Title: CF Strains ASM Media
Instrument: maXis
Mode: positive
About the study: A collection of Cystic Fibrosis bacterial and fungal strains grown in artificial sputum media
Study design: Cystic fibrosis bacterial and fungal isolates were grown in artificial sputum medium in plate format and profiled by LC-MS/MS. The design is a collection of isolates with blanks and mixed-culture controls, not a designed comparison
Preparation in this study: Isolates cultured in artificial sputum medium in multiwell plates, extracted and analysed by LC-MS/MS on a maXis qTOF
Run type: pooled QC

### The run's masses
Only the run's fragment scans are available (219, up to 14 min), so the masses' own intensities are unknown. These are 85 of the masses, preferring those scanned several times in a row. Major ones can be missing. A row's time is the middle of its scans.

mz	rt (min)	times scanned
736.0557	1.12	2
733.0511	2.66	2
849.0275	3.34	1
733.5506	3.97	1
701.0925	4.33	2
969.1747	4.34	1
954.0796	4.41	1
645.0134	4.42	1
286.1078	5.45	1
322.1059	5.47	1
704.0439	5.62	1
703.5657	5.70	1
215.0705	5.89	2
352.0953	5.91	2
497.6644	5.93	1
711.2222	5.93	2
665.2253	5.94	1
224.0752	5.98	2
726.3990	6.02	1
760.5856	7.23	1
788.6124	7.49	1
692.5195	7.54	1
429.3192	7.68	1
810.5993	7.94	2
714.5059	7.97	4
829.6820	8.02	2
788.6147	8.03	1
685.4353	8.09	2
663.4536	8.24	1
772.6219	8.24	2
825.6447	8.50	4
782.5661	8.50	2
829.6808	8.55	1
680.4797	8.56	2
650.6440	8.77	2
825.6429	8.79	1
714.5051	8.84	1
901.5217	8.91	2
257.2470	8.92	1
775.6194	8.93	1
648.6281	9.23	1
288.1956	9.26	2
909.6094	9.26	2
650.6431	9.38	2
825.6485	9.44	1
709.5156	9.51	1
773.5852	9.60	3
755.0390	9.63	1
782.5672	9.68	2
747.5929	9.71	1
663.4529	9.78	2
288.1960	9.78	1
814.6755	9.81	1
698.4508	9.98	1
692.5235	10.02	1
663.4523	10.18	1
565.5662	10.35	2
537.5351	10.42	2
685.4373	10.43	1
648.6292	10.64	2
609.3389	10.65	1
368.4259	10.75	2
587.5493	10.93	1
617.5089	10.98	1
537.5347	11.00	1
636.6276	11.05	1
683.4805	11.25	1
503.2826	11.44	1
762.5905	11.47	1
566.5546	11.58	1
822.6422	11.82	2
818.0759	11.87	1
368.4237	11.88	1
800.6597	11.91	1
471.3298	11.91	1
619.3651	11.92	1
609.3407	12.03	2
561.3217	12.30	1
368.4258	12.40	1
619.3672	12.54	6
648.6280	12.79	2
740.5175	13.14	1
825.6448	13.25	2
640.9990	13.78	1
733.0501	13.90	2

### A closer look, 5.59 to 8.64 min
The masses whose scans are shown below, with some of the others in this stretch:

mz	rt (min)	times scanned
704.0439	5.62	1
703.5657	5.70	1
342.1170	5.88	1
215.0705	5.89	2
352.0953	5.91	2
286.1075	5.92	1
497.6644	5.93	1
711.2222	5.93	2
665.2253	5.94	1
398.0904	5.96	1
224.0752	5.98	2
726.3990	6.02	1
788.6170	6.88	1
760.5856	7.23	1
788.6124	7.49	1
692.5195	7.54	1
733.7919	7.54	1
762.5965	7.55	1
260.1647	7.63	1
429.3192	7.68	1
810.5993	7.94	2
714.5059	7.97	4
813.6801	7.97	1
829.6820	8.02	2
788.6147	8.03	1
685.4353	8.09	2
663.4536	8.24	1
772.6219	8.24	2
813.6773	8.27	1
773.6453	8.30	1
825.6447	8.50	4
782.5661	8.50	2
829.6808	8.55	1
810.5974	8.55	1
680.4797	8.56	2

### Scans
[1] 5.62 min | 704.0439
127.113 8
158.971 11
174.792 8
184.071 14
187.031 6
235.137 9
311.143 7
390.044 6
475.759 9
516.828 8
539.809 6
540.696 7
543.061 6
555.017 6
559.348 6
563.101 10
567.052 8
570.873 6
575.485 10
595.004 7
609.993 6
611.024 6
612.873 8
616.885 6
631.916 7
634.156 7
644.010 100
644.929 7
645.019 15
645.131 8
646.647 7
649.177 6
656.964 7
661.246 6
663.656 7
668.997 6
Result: Tentative formulas, best first: C19H22ClF3N3O20+ 0.99. Top candidate: [M+H]+ of C19H21ClF3N3O20. Assuming C19H22ClF3N3O20+: peaks explained: 563.101 C18H22F3N2O15+, 127.113 C8H15O+.

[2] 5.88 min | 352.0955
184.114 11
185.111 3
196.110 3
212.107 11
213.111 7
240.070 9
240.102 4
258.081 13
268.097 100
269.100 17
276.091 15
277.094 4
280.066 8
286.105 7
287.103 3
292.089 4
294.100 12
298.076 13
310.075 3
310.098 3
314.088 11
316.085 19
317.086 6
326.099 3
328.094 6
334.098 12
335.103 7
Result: [M+K]+ of C18H19NO4, probably Coumarin 314, CCOC(=O)c1cc2cc3c4c(c2oc1=O)CCCN4CCC3. Confidence 0.80. Likely class: Coumarins and derivatives.
Annotated peaks: 184.114 = C13H14N+ (loss of C5H5KO4) | 212.107 = C14H14NO+ (loss of C4H5KO3) | 268.097 = C16H14NO3+ from *C(=O)c1cc2cc3c4c(c2oc1=O)CCCN4CCC3 | 286.105 = C16H16NO4+ from *OC(=O)c1cc2cc3c4c(c2oc1=O)CCCN4CCC3
Possible structures for C18H19NO4 [M+K]+ (probability): 80% Coumarin 314, CCOC(=O)c1cc2cc3c4c(c2oc1=O)CCCN4CCC3 | 20% other

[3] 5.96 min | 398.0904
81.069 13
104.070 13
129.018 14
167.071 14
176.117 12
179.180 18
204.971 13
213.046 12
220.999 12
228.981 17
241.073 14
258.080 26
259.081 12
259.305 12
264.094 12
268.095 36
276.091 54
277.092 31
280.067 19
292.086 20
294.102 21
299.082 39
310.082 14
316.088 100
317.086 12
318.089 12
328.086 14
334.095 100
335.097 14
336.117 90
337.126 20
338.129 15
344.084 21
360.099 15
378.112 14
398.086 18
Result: Tentative formulas, best first: C17H16F3N3O3P+ 0.09. Fragments with one fitting formula: 104.070 C4H10NO2+.

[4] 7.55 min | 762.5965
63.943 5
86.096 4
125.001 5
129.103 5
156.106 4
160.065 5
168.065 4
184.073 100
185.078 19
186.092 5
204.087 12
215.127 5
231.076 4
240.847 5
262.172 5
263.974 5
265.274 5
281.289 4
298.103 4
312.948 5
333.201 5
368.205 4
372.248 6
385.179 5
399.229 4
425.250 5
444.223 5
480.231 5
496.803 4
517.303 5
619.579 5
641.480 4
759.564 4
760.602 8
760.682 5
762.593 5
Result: Probably PC 34:0, C42H84NO8P, as [M+H]+. Confidence 0.74.
Annotated peaks: 86.096 = C5H12N+ | 168.065 = C8H10NO3+ | 184.073 = C5H15NO4P+ | 186.092 = C12H12NO+ | 204.087 = C8H14NO5+ | 215.127 = C11H19O4+ | 298.103 = C10H21NO7P+ | 619.579 = C37H80O4P+ (loss of C5H5NO4) | 762.593 = C42H85NO8P+ precursor

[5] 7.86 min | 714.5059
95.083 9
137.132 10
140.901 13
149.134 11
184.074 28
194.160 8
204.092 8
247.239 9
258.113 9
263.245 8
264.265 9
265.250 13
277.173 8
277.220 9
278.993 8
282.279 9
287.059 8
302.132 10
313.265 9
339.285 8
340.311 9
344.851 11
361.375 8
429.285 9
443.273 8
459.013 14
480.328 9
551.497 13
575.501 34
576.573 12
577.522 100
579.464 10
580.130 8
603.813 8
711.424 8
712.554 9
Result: Best ion formula, uncertain: C39H73NO8P+.
Annotated peaks: 137.132 = C10H17+ | 184.074 = C5H15NO4P+ | 258.113 = C15H16NO3+ | 282.279 = C18H36NO+ | 575.501 = C37H67O4+ (loss of C2H6NO4P) | 577.522 = C37H69O4+ (loss of C2H4NO4P)

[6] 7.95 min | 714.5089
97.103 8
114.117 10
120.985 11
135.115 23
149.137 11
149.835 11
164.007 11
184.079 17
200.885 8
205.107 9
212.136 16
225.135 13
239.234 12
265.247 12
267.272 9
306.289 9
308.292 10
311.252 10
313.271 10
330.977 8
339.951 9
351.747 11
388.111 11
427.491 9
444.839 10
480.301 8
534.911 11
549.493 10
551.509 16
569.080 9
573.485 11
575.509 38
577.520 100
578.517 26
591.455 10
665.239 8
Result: Tentatively the lipid PE 34:3 (C39H72NO8P, [M+H]+). Confidence 0.64.
Annotated peaks: 135.115 = C10H15+ | 205.107 = C9H17O5+ | 308.292 = C20H38NO+ | 313.271 = C19H37O3+ | 573.485 = C37H65O4+ (loss of C2H8NO4P) | 577.520 = C37H69O4+ (loss of C2H4NO4P) | 578.517 = C36H68NO4+ (loss of C3H5O4P) | 591.455 = C36H64O4P+ (loss of C3H9NO4)

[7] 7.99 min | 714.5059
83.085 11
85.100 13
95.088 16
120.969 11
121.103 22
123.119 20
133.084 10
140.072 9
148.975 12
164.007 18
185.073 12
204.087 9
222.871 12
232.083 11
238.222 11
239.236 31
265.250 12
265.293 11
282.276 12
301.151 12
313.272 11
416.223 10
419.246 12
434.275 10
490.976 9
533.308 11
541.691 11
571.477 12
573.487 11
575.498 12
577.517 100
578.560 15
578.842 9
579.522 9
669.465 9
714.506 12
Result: Tentatively the lipid PE 34:3 (C39H72NO8P, [M+H]+). Confidence 0.57.
Annotated peaks: 83.085 = C6H11+ | 120.969 = C2H2O4P+ | 140.072 = C7H10NO2+ | 204.087 = C8H14NO5+ | 239.236 = C16H31O+ | 265.250 = C18H33O+ | 313.272 = C19H37O3+ | 416.223 = C20H35NO6P+ | 571.477 = C37H63O4+ | 573.487 = C37H65O4+ (loss of C2H8NO4P) | 577.517 = C37H69O4+ (loss of C2H4NO4P) | 714.506 = C39H73NO8P+ precursor

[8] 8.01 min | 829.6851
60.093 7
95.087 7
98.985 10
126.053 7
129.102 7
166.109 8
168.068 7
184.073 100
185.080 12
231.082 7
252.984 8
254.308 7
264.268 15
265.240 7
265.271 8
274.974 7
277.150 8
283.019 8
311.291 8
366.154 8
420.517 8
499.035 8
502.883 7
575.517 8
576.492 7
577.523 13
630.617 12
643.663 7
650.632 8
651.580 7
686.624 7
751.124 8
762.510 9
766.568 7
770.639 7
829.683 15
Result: Best ion formula, uncertain: C47H94N2O7P+. This scan alone may not settle the call. Confidence 0.73.
Annotated peaks: 95.087 = C7H11+ | 98.985 = H4O4P+ | 129.102 = C6H13N2O+ | 184.073 = C5H15NO4P+ | 185.080 = C9H13O4+ | 231.082 = C17H11O+ | 264.268 = C18H34N+ | 630.617 = C42H80NO2+ (loss of C5H14NO5P) | 770.639 = C45H89NO6P+ (loss of C2H5NO) | 829.683 = C47H94N2O7P+ precursor

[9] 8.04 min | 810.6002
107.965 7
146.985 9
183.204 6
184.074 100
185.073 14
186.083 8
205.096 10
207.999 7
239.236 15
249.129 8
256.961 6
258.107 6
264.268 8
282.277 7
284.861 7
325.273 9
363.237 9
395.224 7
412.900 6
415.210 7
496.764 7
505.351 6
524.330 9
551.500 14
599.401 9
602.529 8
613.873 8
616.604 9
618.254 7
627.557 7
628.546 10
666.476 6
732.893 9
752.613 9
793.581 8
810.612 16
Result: Likely formula C46H84NO8P ([M+H]+, ion C46H85NO8P+). Confidence 0.94. Likely class: Glycerophospholipids.
Annotated peaks: 146.985 = C4H4O4P+ | 239.236 = C16H31O+ | 249.129 = C18H17O+ | 264.268 = C18H34N+ | 282.277 = C18H36NO+ | 325.273 = C20H37O3+ | 524.330 = C25H51NO8P+ | 602.529 = C35H73NO4P+ | 616.604 = C41H78NO2+ (loss of C5H7O6P) | 793.581 = C46H82O8P+ (loss of NH3)

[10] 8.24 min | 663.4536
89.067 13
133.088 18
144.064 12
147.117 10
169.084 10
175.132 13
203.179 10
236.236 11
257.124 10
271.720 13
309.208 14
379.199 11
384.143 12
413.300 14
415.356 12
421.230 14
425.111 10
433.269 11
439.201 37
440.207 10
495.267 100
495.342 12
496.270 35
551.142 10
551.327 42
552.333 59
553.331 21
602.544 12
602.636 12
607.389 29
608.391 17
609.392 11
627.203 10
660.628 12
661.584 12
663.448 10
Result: Likely formula C42H63O4P ([M+H]+, ion C42H64O4P+). Confidence 0.78. Likely class: Organic phosphoric acids and derivatives.
Annotated peaks: 147.117 = C11H15+ | 203.179 = C15H23+ | 439.201 = C26H32O4P+ | 495.267 = C30H40O4P+ (loss of C12H24) | 551.327 = C34H48O4P+ (loss of C8H16) | 607.389 = C38H56O4P+ (loss of C4H8) | 663.448 = C42H64O4P+ precursor
Possible structures for C42H63O4P [M+H]+ (probability): 31% Tris(2,4-di-tert-butylphenyl)phosphate, CC(C)(C)c1ccc(OP(=O)(Oc2ccc(C(C)(C)C)cc2C(C)(C)C)Oc2ccc(C(C)(C)C)cc2C(C)(C)C)c(C(C)(C)C)c1 | 7% tris(2,6-ditert-butylphenyl) phosphate, CC(C)(C)c1cccc(C(C)(C)C)c1OP(=O)(Oc1c(C(C)(C)C)cccc1C(C)(C)C)Oc1c(C(C)(C)C)cccc1C(C)(C)C | 4% tris(2,5-ditert-butylphenyl) phosphate, CC(C)(C)c1ccc(C(C)(C)C)c(OP(=O)(Oc2cc(C(C)(C)C)ccc2C(C)(C)C)Oc2cc(C(C)(C)C)ccc2C(C)(C)C)c1 | 58% other

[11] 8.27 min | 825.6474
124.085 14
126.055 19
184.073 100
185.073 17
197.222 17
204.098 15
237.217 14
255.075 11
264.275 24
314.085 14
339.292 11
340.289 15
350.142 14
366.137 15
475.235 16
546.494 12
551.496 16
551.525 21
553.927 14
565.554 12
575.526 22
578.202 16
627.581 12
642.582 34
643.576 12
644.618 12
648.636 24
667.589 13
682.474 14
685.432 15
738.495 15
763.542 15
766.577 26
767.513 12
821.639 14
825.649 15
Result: Best ion formula, uncertain: C47H90N2O7P+.
Annotated peaks: 126.055 = C6H8NO2+ | 184.073 = C5H15NO4P+ | 642.582 = C42H76NO3+ (loss of C5H14NO4P) | 766.577 = C44H81NO7P+ (loss of C3H9N) | 825.649 = C47H90N2O7P+ precursor

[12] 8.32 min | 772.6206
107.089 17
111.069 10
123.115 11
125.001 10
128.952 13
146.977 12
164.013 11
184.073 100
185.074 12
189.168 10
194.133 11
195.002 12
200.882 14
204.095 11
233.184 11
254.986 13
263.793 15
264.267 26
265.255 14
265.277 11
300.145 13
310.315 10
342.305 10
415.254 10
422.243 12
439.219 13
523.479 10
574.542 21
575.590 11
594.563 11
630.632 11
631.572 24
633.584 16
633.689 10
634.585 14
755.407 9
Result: Probably PC O-36:2, C44H86NO7P, as [M+H]+.

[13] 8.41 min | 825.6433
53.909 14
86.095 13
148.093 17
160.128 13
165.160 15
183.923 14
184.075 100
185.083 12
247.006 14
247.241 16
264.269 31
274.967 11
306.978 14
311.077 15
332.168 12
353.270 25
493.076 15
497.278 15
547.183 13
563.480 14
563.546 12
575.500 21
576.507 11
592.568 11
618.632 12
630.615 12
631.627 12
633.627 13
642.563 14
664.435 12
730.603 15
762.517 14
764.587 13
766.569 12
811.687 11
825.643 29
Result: Best ion formula, uncertain: C47H90N2O7P+. This scan alone may not settle the call. Confidence 0.68.
Annotated peaks: 184.075 = C12H10NO+ | 247.241 = C18H31+ | 264.269 = C18H34N+ | 311.077 = C13H16N2O5P+ | 592.568 = C38H74NO3+ | 766.569 = C44H81NO7P+ (loss of C3H9N) | 825.643 = C47H90N2O7P+ precursor

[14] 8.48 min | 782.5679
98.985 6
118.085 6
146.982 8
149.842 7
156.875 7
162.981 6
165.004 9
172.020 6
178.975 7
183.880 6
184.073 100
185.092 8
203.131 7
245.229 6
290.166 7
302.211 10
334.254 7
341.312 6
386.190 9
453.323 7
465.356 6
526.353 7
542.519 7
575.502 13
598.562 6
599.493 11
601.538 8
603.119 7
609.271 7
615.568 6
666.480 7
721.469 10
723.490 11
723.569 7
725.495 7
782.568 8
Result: Probably PC 36:4, C44H80NO8P, as [M+H]+. Confidence 0.90.
Annotated peaks: 98.985 = H4O4P+ | 118.085 = C5H12NO2+ | 178.975 = C4H4O6P+ | 184.073 = C5H15NO4P+ | 245.229 = C18H29+ | 302.211 = C19H28NO2+ | 334.254 = C24H32N+ | 465.356 = C28H49O5+ | 526.353 = C25H53NO8P+ | 575.502 = C37H67O4+ | 723.569 = C43H80O6P+ (loss of CHNO2) | 782.568 = C44H81NO8P+ precursor

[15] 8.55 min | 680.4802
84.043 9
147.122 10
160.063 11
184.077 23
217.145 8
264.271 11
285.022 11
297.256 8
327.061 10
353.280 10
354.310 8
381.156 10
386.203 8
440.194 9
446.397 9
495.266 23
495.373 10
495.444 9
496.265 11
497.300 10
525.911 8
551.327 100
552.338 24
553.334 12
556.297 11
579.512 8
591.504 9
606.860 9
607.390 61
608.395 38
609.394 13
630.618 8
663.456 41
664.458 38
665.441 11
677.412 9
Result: Best ion formula, uncertain: C42H67NO4P+. This scan alone may not settle the call. Confidence 0.74.
Annotated peaks: 184.077 = C12H10NO+ | 297.256 = C22H33+ | 353.280 = C18H42O4P+ | 495.266 = C30H40O4P+ (loss of C12H27N) | 496.265 = C29H39NO4P+ (loss of C13H28) | 551.327 = C34H48O4P+ (loss of C8H19N) | 607.390 = C38H56O4P+ (loss of C4H11N) | 663.456 = C42H64O4P+ (loss of NH3)

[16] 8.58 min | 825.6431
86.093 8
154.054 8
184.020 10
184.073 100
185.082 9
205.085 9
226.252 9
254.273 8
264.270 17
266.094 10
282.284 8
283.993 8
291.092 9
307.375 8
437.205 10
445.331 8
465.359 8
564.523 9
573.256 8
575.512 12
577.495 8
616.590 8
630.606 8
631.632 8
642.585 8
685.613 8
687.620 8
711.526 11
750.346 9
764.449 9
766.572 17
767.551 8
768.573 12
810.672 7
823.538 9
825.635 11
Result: Best ion formula, uncertain: C47H90N2O7P+. This scan alone may not settle the call. Confidence 0.73.
Annotated peaks: 184.073 = C5H15NO4P+ | 185.082 = C9H13O4+ | 205.085 = C12H13O3+ | 226.252 = C15H32N+ | 264.270 = C18H34N+ | 266.094 = C13H17NO3P+ | 642.585 = C42H76NO3+ (loss of C5H14NO4P) | 766.572 = C44H81NO7P+ (loss of C3H9N)

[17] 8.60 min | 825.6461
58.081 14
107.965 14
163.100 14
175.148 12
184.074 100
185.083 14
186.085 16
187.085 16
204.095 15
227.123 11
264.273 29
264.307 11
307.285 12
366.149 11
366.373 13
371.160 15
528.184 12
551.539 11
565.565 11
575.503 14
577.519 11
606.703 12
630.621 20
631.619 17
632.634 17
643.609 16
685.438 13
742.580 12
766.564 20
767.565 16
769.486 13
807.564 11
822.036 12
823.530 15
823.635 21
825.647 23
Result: Best ion formula, uncertain: C47H90N2O7P+. This scan alone may not settle the call. Confidence 0.76.
Annotated peaks: 175.148 = C13H19+ | 366.373 = C24H48NO+ | 565.565 = C36H73N2O2+ | 630.621 = C42H80NO2+ (loss of C5H10NO5P) | 632.634 = C42H82NO2+ (loss of C5H8NO5P) | 742.580 = C42H81NO7P+ (loss of C5H9N) | 767.565 = C43H80N2O7P+ (loss of C4H10) | 825.647 = C47H90N2O7P+ precursor

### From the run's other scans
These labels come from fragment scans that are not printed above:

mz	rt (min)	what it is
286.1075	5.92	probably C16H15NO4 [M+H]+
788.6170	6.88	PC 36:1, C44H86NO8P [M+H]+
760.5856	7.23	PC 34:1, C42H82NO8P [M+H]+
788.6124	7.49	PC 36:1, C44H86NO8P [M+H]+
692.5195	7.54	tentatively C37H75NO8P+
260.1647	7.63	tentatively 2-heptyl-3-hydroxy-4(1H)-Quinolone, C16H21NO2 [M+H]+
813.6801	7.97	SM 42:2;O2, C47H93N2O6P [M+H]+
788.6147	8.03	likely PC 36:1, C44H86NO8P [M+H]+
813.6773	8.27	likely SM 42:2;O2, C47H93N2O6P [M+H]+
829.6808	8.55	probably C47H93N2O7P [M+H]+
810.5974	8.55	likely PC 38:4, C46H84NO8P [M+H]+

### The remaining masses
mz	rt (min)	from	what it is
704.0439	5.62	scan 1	unassigned
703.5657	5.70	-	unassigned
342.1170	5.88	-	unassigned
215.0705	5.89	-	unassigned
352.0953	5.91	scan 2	likely Coumarin 314, C18H19NO4 [M+K]+, usually a lab contaminant
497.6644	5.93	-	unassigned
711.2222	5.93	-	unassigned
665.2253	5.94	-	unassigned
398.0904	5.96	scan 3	unassigned
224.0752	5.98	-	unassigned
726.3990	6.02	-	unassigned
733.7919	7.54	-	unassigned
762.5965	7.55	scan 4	likely PC 34:0, C42H84NO8P [M+H]+
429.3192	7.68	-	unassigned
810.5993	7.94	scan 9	probably C46H84NO8P [M+H]+
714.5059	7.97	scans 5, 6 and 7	tentatively PE 34:3, C39H72NO8P [M+H]+
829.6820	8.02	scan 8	tentatively C47H94N2O7P+
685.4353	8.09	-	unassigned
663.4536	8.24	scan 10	probably C42H63O4P [M+H]+
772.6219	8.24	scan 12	likely PC O-36:2, C44H86NO7P [M+H]+
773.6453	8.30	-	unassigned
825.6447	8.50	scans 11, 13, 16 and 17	tentatively C47H90N2O7P+
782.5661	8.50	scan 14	likely PC 36:4, C44H80NO8P [M+H]+
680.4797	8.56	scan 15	tentatively C42H67NO4P+